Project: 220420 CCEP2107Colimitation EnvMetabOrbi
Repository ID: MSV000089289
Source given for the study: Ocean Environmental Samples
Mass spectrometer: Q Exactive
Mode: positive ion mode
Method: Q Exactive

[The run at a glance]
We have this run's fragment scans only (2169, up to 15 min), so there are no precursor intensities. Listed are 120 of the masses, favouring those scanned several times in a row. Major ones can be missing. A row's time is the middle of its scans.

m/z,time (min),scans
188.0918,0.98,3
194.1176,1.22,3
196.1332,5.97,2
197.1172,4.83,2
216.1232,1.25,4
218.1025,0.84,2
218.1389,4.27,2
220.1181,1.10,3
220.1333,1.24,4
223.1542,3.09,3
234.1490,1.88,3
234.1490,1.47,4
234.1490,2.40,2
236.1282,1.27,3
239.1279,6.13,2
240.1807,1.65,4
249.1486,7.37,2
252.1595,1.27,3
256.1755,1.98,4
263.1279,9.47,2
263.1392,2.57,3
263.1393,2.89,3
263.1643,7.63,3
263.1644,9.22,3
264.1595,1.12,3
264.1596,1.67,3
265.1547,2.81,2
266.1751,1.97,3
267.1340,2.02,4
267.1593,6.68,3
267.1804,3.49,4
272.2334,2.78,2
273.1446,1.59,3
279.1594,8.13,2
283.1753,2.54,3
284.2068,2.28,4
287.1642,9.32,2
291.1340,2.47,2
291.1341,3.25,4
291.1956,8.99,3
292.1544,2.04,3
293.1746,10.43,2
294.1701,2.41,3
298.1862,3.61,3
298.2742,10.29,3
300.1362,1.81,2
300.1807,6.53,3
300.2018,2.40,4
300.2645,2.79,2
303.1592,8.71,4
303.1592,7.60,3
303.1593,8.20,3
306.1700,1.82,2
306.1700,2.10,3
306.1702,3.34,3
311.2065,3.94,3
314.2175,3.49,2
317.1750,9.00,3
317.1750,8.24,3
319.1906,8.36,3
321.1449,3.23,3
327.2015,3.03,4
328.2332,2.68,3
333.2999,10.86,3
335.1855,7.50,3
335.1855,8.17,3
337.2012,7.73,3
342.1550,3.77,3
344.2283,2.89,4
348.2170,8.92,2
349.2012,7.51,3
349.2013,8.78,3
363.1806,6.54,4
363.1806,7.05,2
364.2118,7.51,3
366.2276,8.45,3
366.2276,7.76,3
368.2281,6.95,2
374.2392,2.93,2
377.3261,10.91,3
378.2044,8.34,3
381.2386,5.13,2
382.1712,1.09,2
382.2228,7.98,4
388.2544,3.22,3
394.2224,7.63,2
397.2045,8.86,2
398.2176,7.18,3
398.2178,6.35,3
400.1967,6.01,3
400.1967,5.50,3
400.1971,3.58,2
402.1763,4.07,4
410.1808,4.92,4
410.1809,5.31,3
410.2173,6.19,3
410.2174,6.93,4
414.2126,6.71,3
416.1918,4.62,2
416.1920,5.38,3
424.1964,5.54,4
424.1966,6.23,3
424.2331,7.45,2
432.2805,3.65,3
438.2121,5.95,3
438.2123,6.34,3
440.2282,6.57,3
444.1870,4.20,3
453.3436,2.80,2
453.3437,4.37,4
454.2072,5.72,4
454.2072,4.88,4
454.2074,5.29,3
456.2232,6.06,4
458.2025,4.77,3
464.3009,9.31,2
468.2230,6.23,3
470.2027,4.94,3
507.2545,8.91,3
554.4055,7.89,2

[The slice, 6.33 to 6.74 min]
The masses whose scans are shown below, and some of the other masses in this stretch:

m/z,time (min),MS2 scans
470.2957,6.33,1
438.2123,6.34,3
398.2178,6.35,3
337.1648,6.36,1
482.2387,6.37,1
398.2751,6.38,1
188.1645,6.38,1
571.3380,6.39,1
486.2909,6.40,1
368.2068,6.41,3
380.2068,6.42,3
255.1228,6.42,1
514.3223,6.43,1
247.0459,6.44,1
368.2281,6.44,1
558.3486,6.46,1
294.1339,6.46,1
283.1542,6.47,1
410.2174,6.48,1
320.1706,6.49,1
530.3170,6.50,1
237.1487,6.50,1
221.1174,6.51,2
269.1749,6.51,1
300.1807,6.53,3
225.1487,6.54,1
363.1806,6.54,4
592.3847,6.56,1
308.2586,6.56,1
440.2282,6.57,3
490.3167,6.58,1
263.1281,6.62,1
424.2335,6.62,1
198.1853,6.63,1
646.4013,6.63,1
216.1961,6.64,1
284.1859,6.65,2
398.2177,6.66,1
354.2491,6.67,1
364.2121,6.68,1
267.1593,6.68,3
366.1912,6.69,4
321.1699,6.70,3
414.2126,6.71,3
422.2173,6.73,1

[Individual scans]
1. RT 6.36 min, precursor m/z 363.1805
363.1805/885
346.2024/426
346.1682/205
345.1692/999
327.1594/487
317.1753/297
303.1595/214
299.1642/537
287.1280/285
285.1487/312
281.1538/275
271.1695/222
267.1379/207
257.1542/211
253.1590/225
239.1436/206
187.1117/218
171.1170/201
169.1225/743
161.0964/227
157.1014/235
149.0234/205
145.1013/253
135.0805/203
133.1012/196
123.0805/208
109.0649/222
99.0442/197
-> Composition C20H27O6+; not identified further. (p = 1.00).
Peaks: 363.1805: precursor; 345.1692: C20H25O5+; 327.1594: C20H23O4+; 317.1753: C19H25O4+; 303.1595: C18H23O4+; 299.1642: C19H23O3+; 287.1280: C17H19O4+; 285.1487: C18H21O3+; 281.1538: C19H21O2+; 271.1695: C18H23O2+; 267.1379: C18H19O2+; 257.1542: C17H21O2+; 253.1590: C18H21O+; 239.1436: C17H19O+; 187.1117: C13H15O+; 171.1170: C13H15+; 169.1225: C10H17O2+; 161.0964: C11H13O+; 157.1014: C12H13+; 149.0234: C8H5O3+; 135.0805: C9H11O+; 123.0805: C8H11O+; 109.0649: C7H9O+; 99.0442: C5H7O2+

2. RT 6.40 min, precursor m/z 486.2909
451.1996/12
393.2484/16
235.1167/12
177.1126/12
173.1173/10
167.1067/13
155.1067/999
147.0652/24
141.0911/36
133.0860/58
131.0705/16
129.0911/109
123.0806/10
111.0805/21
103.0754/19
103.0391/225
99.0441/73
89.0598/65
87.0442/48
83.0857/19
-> Ion C21H44NO11+, likely [M+NH4]+ of C21H40O11; structure open. (p = 0.95). Likely class: Carboxylic acids and derivatives.
Peaks: 155.1067: C9H15O2+; 129.0911: C7H13O2+; 103.0391: C4H7O3+; 99.0441: C5H7O2+; 89.0598: C4H9O2+; 87.0442: C4H7O2+

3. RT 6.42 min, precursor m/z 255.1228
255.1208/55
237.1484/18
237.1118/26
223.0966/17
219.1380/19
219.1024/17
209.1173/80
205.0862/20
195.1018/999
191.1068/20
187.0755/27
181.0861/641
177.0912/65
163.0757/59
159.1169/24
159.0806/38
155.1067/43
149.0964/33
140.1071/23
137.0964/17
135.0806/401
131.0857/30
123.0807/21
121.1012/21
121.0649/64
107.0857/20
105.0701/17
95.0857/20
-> Ion C13H19O5+, likely [M+H]+ of C13H18O5; structure open. (p = 0.93).
Peaks: 255.1208: precursor; 209.1173: C12H17O3+; 195.1018: C11H15O3+; 181.0861: C10H13O3+; 177.0912: C11H13O2+; 163.0757: C10H11O2+; 155.1067: C9H15O2+; 135.0806: C9H11O+; 121.0649: C8H9O+

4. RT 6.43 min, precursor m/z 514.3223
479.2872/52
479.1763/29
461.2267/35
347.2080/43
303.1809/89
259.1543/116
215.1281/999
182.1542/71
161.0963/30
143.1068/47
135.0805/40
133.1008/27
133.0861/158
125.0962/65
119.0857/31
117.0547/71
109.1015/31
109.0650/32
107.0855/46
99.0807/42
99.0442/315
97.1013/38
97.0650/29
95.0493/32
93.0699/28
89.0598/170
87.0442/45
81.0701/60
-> Ion C23H48NO11+, likely [M+NH4]+ of C23H44O11; structure open. (p = 0.94).
Peaks: 259.1543: C13H23O5+; 215.1281: C11H19O4+; 182.1542: C11H20NO+; 143.1068: C8H15O2+; 135.0805: C9H11O+; 125.0962: C8H13O+; 117.0547: C5H9O3+; 107.0855: C8H11+; 99.0807: C6H11O+; 99.0442: C5H7O2+; 89.0598: C4H9O2+; 87.0442: C4H7O2+; 81.0701: C6H9+

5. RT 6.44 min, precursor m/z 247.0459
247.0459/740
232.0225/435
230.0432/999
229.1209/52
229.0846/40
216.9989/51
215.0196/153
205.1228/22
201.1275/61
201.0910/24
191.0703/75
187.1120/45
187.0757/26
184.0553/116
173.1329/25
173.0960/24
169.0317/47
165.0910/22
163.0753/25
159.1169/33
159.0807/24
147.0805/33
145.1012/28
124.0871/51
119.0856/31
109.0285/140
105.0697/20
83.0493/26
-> Ion C10H15O3S2+, likely [M+H]+ of C10H14O3S2; structure open. (p = 0.92).
Peaks: 247.0459: precursor; 232.0225: C9H12O3S2+•; 230.0432: C10H14O2S2+•; 216.9989: C8H9O3S2+; 215.0196: C9H11O2S2+; 184.0553: C9H12O2S+•; 169.0317: C8H9O2S+; 109.0285: C6H5O2+

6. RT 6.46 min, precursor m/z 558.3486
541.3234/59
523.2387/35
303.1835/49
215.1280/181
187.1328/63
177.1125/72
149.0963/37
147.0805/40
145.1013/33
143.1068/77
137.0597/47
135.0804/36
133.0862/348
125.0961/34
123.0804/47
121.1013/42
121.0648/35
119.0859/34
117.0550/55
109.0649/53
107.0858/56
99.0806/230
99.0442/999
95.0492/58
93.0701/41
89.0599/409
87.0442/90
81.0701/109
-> Ion C25H52NO12+, likely [M+NH4]+ of C25H48O12; structure open. (p = 0.94).
Peaks: 541.3234: C25H49O12+; 215.1280: C11H19O4+; 187.1328: C10H19O3+; 177.1125: C8H17O4+; 143.1068: C8H15O2+; 137.0597: C8H9O2+; 123.0804: C8H11O+; 117.0550: C5H9O3+; 109.0649: C7H9O+; 107.0858: C8H11+; 99.0806: C6H11O+; 99.0442: C5H7O2+; 95.0492: C6H7O+; 93.0701: C7H9+; 89.0599: C4H9O2+; 87.0442: C4H7O2+; 81.0701: C6H9+

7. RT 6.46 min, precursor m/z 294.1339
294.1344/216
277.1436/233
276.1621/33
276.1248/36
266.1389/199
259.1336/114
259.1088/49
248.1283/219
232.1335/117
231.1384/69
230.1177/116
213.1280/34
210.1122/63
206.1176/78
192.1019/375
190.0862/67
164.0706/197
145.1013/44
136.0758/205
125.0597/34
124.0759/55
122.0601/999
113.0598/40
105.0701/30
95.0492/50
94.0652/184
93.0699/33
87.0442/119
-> Composition C15H20NO5+; not identified further. (p = 1.00).
Peaks: 294.1344: precursor; 266.1389: C14H20NO4+; 248.1283: C14H18NO3+; 232.1335: C14H18NO2+; 230.1177: C14H16NO2+; 210.1122: C11H16NO3+; 206.1176: C12H16NO2+; 192.1019: C11H14NO2+; 190.0862: C11H12NO2+; 164.0706: C9H10NO2+; 136.0758: C8H10NO+; 124.0759: C7H10NO+; 122.0601: C7H8NO+; 95.0492: C6H7O+; 94.0652: C6H8N+; 87.0442: C4H7O2+

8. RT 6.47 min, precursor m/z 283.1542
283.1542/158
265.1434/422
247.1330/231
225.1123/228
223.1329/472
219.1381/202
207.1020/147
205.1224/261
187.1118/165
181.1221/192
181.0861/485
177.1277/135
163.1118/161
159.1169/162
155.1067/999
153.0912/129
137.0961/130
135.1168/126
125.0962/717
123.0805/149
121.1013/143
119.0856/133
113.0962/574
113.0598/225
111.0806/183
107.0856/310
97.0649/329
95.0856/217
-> Composition C15H23O5+; not identified further. (p = 1.00).
Peaks: 283.1542: precursor; 265.1434: C15H21O4+; 247.1330: C15H19O3+; 225.1123: C12H17O4+; 223.1329: C13H19O3+; 219.1381: C14H19O2+; 207.1020: C12H15O3+; 205.1224: C13H17O2+; 187.1118: C13H15O+; 181.1221: C11H17O2+; 181.0861: C10H13O3+; 177.1277: C12H17O+; 163.1118: C11H15O+; 159.1169: C12H15+; 155.1067: C9H15O2+; 153.0912: C9H13O2+; 137.0961: C9H13O+; 135.1168: C10H15+; 125.0962: C8H13O+; 123.0805: C8H11O+; 119.0856: C9H11+; 113.0962: C7H13O+; 113.0598: C6H9O2+; 111.0806: C7H11O+; 107.0856: C8H11+; 97.0649: C6H9O+; 95.0856: C7H11+

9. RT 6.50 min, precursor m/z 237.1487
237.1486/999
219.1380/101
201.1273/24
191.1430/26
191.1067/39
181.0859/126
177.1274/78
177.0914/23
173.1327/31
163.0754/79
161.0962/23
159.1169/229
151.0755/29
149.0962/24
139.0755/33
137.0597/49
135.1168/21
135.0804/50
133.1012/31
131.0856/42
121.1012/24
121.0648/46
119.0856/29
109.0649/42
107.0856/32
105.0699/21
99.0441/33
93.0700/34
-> Ion C14H21O3+, likely [M+H]+ of C14H20O3; structure open. (p = 0.90).
Peaks: 237.1486: precursor; 219.1380: C14H19O2+; 201.1273: C14H17O+; 191.1430: C13H19O+; 191.1067: C12H15O2+; 181.0859: C10H13O3+; 177.1274: C12H17O+; 177.0914: C11H13O2+; 173.1327: C13H17+; 163.0754: C10H11O2+; 161.0962: C11H13O+; 159.1169: C12H15+; 151.0755: C9H11O2+; 149.0962: C10H13O+; 139.0755: C8H11O2+; 137.0597: C8H9O2+; 135.1168: C10H15+; 135.0804: C9H11O+; 131.0856: C10H11+; 121.0648: C8H9O+; 119.0856: C9H11+; 109.0649: C7H9O+; 107.0856: C8H11+; 105.0699: C8H9+; 99.0441: C5H7O2+; 93.0700: C7H9+

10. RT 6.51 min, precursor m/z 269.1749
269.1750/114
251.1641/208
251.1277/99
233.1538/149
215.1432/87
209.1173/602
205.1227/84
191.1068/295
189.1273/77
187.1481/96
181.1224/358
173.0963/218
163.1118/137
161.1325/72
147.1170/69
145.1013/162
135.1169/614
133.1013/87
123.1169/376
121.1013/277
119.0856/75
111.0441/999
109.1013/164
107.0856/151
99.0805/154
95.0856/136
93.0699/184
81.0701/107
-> Ion C15H25O4+, likely [M+H]+ of C15H24O4; structure open. (p = 0.72).
Peaks: 269.1750: precursor; 251.1641: C15H23O3+; 233.1538: C15H21O2+; 215.1432: C15H19O+; 209.1173: C12H17O3+; 205.1227: C13H17O2+; 191.1068: C12H15O2+; 189.1273: C13H17O+; 187.1481: C14H19+; 181.1224: C11H17O2+; 173.0963: C12H13O+; 163.1118: C11H15O+; 161.1325: C12H17+; 147.1170: C11H15+; 135.1169: C10H15+; 123.1169: C9H15+; 119.0856: C9H11+; 111.0441: C6H7O2+; 109.1013: C8H13+; 107.0856: C8H11+; 99.0805: C6H11O+; 95.0856: C7H11+; 93.0699: C7H9+; 81.0701: C6H9+

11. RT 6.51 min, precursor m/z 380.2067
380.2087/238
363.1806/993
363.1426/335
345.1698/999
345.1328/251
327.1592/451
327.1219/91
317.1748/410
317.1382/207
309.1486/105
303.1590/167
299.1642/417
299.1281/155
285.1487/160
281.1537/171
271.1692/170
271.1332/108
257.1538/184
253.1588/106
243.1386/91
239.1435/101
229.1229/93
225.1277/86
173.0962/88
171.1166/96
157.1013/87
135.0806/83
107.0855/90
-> Ion C20H30NO6+, likely [M+NH4]+ of C20H26O6; structure open. (p = 0.98).
Peaks: 380.2087: precursor; 363.1806: C20H27O6+; 345.1698: C20H25O5+; 327.1592: C20H23O4+; 317.1748: C19H25O4+; 317.1382: C18H21O5+; 309.1486: C20H21O3+; 303.1590: C18H23O4+; 299.1642: C19H23O3+; 299.1281: C18H19O4+; 285.1487: C18H21O3+; 281.1537: C19H21O2+; 271.1692: C18H23O2+; 271.1332: C17H19O3+; 257.1538: C17H21O2+; 253.1588: C18H21O+; 243.1386: C16H19O2+; 239.1435: C17H19O+; 229.1229: C15H17O2+; 173.0962: C12H13O+; 171.1166: C13H15+; 157.1013: C12H13+; 135.0806: C9H11O+; 107.0855: C8H11+

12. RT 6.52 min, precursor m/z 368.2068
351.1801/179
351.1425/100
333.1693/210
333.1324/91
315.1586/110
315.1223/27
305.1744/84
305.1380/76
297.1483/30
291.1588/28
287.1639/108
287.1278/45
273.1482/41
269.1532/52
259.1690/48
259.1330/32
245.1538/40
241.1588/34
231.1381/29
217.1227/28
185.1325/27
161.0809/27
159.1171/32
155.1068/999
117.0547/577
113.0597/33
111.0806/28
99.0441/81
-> Ion C19H30NO6+, likely [M+NH4]+ of C19H26O6; structure open. (p = 0.85).
Peaks: 351.1801: C19H27O6+; 333.1693: C19H25O5+; 315.1586: C19H23O4+; 305.1744: C18H25O4+; 305.1380: C17H21O5+; 287.1639: C18H23O3+; 287.1278: C17H19O4+; 273.1482: C17H21O3+; 269.1532: C18H21O2+; 259.1690: C17H23O2+; 245.1538: C16H21O2+; 155.1068: C9H15O2+; 117.0547: C5H9O3+; 99.0441: C5H7O2+

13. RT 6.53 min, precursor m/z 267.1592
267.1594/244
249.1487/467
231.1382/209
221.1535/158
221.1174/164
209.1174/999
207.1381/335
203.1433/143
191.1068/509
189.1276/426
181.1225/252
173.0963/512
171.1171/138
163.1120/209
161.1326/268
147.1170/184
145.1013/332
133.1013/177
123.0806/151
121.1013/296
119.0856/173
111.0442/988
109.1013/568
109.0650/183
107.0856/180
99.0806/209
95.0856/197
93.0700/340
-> Composition C15H23O4+; not identified further. (p = 1.00).
Peaks: 267.1594: precursor; 249.1487: C15H21O3+; 231.1382: C15H19O2+; 221.1535: C14H21O2+; 221.1174: C13H17O3+; 209.1174: C12H17O3+; 207.1381: C13H19O2+; 203.1433: C14H19O+; 191.1068: C12H15O2+; 189.1276: C13H17O+; 181.1225: C11H17O2+; 173.0963: C12H13O+; 171.1171: C13H15+; 163.1120: C11H15O+; 161.1326: C12H17+; 147.1170: C11H15+; 123.0806: C8H11O+; 119.0856: C9H11+; 111.0442: C6H7O2+; 109.1013: C8H13+; 109.0650: C7H9O+; 107.0856: C8H11+; 99.0806: C6H11O+; 95.0856: C7H11+; 93.0700: C7H9+

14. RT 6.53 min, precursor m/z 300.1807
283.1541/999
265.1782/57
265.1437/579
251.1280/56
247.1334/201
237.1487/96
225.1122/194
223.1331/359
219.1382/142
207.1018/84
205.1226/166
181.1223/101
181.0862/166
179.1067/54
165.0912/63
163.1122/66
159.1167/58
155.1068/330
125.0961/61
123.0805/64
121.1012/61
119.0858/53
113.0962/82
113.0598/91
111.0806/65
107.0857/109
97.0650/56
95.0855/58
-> Ion C15H26NO5+, likely [M+NH4]+ of C15H22O5; structure open. (p = 0.98).
Peaks: 283.1541: C15H23O5+; 265.1437: C15H21O4+; 251.1280: C14H19O4+; 247.1334: C15H19O3+; 237.1487: C14H21O3+; 225.1122: C12H17O4+; 223.1331: C13H19O3+; 219.1382: C14H19O2+; 207.1018: C12H15O3+; 205.1226: C13H17O2+; 181.1223: C11H17O2+; 181.0862: C10H13O3+; 179.1067: C11H15O2+; 165.0912: C10H13O2+; 163.1122: C11H15O+; 159.1167: C12H15+; 155.1068: C9H15O2+; 125.0961: C8H13O+; 123.0805: C8H11O+; 119.0858: C9H11+; 113.0962: C7H13O+; 113.0598: C6H9O2+; 111.0806: C7H11O+; 107.0857: C8H11+; 97.0650: C6H9O+; 95.0855: C7H11+

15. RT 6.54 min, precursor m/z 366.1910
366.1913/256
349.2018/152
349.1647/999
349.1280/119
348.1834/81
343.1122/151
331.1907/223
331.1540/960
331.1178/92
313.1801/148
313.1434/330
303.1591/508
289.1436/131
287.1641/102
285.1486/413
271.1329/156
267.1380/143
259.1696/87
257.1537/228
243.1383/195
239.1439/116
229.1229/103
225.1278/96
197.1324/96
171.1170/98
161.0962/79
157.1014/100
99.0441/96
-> Composition C19H28NO6+; not identified further. (p = 1.00).
Peaks: 366.1913: precursor; 349.1647: C19H25O6+; 331.1540: C19H23O5+; 313.1434: C19H21O4+; 303.1591: C18H23O4+; 289.1436: C17H21O4+; 287.1641: C18H23O3+; 285.1486: C18H21O3+; 271.1329: C17H19O3+; 267.1380: C18H19O2+; 259.1696: C17H23O2+; 257.1537: C17H21O2+; 243.1383: C16H19O2+; 239.1439: C17H19O+; 229.1229: C15H17O2+; 225.1278: C16H17O+; 197.1324: C15H17+; 171.1170: C13H15+; 161.0962: C11H13O+; 157.1014: C12H13+; 99.0441: C5H7O2+

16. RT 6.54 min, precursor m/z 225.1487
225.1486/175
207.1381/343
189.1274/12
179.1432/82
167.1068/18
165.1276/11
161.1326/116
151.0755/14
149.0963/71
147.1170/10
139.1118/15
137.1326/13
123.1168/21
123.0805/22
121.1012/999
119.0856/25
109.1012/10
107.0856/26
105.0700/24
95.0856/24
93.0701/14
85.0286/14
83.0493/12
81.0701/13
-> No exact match. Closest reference: 2-Methyl-3-methoxy-4-phenylbutyric acid, COC(Cc1ccccc1)C(C)C(=O)O ([M+H]+ 209.1172), shifted by +16.0313 (+CH4). (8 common, 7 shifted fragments) So [M+H]+ of C13H20O3. The formula is firmer than the structure.
Peaks: 225.1486: precursor; 207.1381: C13H19O2+; 189.1274: C13H17O+; 179.1432: C12H19O+; 167.1068: C10H15O2+; 165.1276: C11H17O+; 161.1326: C12H17+; 149.0963: C10H13O+; 147.1170: C11H15+; 137.1326: C10H17+; 123.1168: C9H15+; 123.0805: C8H11O+; 119.0856: C9H11+; 109.1012: C8H13+; 107.0856: C8H11+; 105.0700: C8H9+; 95.0856: C7H11+; 93.0701: C7H9+; 81.0701: C6H9+

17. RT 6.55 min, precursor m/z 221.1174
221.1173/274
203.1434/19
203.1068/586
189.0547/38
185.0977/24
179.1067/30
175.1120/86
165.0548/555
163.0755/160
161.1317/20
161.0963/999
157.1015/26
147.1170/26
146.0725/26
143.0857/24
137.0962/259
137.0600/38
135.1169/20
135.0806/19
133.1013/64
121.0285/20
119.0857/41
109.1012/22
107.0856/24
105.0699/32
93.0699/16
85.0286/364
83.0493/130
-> Composition C13H17O3+; not identified further. (p = 1.00).
Peaks: 221.1173: precursor; 203.1068: C13H15O2+; 175.1120: C12H15O+; 165.0548: C9H9O3+; 163.0755: C10H11O2+; 161.0963: C11H13O+; 137.0962: C9H13O+; 119.0857: C9H11+; 85.0286: C4H5O2+; 83.0493: C5H7O+

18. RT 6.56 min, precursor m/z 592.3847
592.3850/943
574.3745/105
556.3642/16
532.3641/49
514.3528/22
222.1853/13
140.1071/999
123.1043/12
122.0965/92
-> Composition C33H54NO8+; not identified further. (p = 0.91).
Peaks: 592.3850: precursor; 574.3745: C33H52NO7+; 532.3641: C31H50NO6+; 140.1071: C8H14NO+; 122.0965: C8H12N+

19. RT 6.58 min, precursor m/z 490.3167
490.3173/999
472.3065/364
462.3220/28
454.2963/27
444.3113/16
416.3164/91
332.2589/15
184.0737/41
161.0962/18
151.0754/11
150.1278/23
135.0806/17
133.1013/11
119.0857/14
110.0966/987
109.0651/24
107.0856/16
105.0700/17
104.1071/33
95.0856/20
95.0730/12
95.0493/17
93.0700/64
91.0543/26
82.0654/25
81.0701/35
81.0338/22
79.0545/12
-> Composition C28H44NO6+; not identified further. (p = 1.00).
Peaks: 490.3173: precursor; 472.3065: C28H42NO5+; 416.3164: C26H42NO3+; 110.0966: C7H12N+; 93.0700: C7H9+

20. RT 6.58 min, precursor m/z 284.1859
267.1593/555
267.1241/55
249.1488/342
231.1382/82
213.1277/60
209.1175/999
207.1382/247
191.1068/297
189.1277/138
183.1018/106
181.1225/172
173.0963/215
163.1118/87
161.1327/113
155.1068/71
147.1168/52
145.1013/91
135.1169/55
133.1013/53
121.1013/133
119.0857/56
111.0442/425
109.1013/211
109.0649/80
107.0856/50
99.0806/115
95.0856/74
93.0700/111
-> Ion C15H26NO4+, likely [M+NH4]+ of C15H22O4; structure open. (p = 1.00).
Peaks: 267.1593: C15H23O4+; 249.1488: C15H21O3+; 231.1382: C15H19O2+; 213.1277: C15H17O+; 209.1175: C12H17O3+; 207.1382: C13H19O2+; 191.1068: C12H15O2+; 189.1277: C13H17O+; 183.1018: C10H15O3+; 181.1225: C11H17O2+; 173.0963: C12H13O+; 163.1118: C11H15O+; 161.1327: C12H17+; 155.1068: C9H15O2+; 147.1168: C11H15+; 135.1169: C10H15+; 119.0857: C9H11+; 111.0442: C6H7O2+; 109.1013: C8H13+; 109.0649: C7H9O+; 107.0856: C8H11+; 99.0806: C6H11O+; 95.0856: C7H11+; 93.0700: C7H9+

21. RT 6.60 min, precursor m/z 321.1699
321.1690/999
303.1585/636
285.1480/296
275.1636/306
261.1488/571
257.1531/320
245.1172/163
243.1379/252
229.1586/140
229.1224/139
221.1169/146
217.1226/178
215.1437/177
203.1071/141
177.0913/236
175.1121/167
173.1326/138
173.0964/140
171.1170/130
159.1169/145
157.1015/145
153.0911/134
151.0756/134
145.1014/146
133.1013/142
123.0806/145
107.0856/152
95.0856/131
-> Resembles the [M+H-H2O]+ spectrum of artemisinin (CC1CCC2C(C)C(=O)OC3OC4(C)CCC1C32OO4, m/z 265.1434); the precursor differs by +C3H4O. 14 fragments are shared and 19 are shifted. Ion formula C18H25O5+. Treat the relationship as a lead only.
Peaks: 321.1690: precursor; 303.1585: C18H23O4+; 285.1480: C18H21O3+; 275.1636: C17H23O3+; 261.1488: C16H21O3+; 257.1531: C17H21O2+; 245.1172: C15H17O3+; 243.1379: C16H19O2+; 229.1586: C16H21O+; 229.1224: C15H17O2+; 221.1169: C13H17O3+; 217.1226: C14H17O2+; 215.1437: C15H19O+; 203.1071: C13H15O2+; 177.0913: C11H13O2+; 175.1121: C12H15O+; 173.1326: C13H17+; 173.0964: C12H13O+; 159.1169: C12H15+; 153.0911: C9H13O2+; 151.0756: C9H11O2+; 123.0806: C8H11O+; 107.0856: C8H11+; 95.0856: C7H11+

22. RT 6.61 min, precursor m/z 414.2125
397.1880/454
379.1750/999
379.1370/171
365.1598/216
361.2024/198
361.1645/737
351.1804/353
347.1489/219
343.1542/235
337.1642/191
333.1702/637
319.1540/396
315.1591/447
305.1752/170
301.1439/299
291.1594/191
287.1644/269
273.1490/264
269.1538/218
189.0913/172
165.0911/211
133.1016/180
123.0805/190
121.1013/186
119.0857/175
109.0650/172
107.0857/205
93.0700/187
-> Ion C20H32NO8+, likely [M+NH4]+ of C20H28O8; structure open. (p = 0.98).
Peaks: 379.1750: C20H27O7+; 365.1598: C19H25O7+; 361.1645: C20H25O6+; 351.1804: C19H27O6+; 347.1489: C19H23O6+; 343.1542: C20H23O5+; 337.1642: C18H25O6+; 333.1702: C19H25O5+; 319.1540: C18H23O5+; 315.1591: C19H23O4+; 305.1752: C18H25O4+; 301.1439: C18H21O4+; 291.1594: C17H23O4+; 287.1644: C18H23O3+; 273.1490: C17H21O3+; 269.1538: C18H21O2+; 189.0913: C12H13O2+; 165.0911: C10H13O2+; 123.0805: C8H11O+; 119.0857: C9H11+; 109.0650: C7H9O+; 107.0857: C8H11+; 93.0700: C7H9+

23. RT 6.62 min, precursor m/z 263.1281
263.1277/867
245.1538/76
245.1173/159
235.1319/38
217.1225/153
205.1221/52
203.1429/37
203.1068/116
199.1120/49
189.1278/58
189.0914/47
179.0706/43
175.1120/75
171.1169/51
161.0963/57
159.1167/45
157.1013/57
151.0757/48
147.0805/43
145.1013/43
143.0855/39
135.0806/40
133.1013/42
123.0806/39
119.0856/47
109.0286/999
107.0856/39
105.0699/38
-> Composition C15H19O4+; not identified further. (p = 1.00).
Peaks: 263.1277: precursor; 245.1173: C15H17O3+; 217.1225: C14H17O2+; 205.1221: C13H17O2+; 203.1068: C13H15O2+; 199.1120: C14H15O+; 189.1278: C13H17O+; 189.0914: C12H13O2+; 179.0706: C10H11O3+; 175.1120: C12H15O+; 171.1169: C13H15+; 161.0963: C11H13O+; 159.1167: C12H15+; 157.1013: C12H13+; 151.0757: C9H11O2+; 147.0805: C10H11O+; 119.0856: C9H11+; 109.0286: C6H5O2+

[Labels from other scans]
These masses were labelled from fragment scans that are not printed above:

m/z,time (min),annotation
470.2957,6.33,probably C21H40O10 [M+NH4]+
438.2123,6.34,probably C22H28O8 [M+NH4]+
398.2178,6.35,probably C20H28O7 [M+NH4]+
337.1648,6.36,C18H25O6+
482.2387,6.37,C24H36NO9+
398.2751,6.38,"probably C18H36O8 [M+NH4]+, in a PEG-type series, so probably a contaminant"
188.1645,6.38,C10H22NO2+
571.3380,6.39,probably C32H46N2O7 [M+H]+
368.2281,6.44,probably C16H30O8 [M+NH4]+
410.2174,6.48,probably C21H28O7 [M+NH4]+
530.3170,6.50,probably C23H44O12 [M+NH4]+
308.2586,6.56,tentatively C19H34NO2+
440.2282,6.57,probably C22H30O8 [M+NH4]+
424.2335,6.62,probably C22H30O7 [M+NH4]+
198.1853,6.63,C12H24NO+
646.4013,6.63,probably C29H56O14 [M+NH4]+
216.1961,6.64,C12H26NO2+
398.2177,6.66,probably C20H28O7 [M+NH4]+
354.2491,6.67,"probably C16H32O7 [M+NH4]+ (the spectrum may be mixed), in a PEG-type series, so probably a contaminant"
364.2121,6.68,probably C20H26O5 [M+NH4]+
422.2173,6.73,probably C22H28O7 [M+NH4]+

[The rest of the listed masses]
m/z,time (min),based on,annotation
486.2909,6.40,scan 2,probably C21H40O11 [M+NH4]+
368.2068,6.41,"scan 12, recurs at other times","probably C19H26O6 [M+NH4]+ (perhaps background, or a peak's tail)"
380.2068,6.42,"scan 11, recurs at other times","probably C20H26O6 [M+NH4]+ (perhaps background, or a peak's tail)"
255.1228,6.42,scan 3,probably C13H18O5 [M+H]+
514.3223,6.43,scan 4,probably C23H44O11 [M+NH4]+
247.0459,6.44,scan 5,probably C10H14O3S2 [M+H]+
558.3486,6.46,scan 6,probably C25H48O12 [M+NH4]+
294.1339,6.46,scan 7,C15H20NO5+
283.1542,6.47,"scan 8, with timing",probably [M+H]+ of the molecule that gives 300.1807 (C15H22O5)
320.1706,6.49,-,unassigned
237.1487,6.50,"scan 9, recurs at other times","probably C14H20O3 [M+H]+ (perhaps background, or a peak's tail)"
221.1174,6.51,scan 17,C13H17O3+
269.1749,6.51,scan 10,probably C15H24O4 [M+H]+
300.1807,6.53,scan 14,probably C15H22O5 [M+NH4]+
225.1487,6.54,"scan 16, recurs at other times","probably C13H20O3 [M+H]+ (perhaps background, or a peak's tail)"
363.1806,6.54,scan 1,C20H27O6+
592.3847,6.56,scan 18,C33H54NO8+
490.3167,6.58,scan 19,C28H44NO6+
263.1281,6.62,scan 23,C15H19O4+
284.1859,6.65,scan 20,probably C15H22O4 [M+NH4]+
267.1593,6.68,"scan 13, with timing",probably [M+H]+ of the molecule that gives 284.1859 (C15H22O4)
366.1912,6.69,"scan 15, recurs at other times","C19H28NO6+ (perhaps background, or a peak's tail)"
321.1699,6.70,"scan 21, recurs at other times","C18H25O5+ (perhaps background, or a peak's tail)"
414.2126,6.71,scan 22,probably C20H28O8 [M+NH4]+

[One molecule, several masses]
- At 6.53 min, 2 masses probably come from one molecule, C15H22O5: 300.1807 [M+NH4]+ and 283.1542 [M+H]+.
- At 6.65 min, 2 masses probably come from one molecule, C15H22O4: 284.1859 [M+NH4]+ and 267.1593 [M+H]+.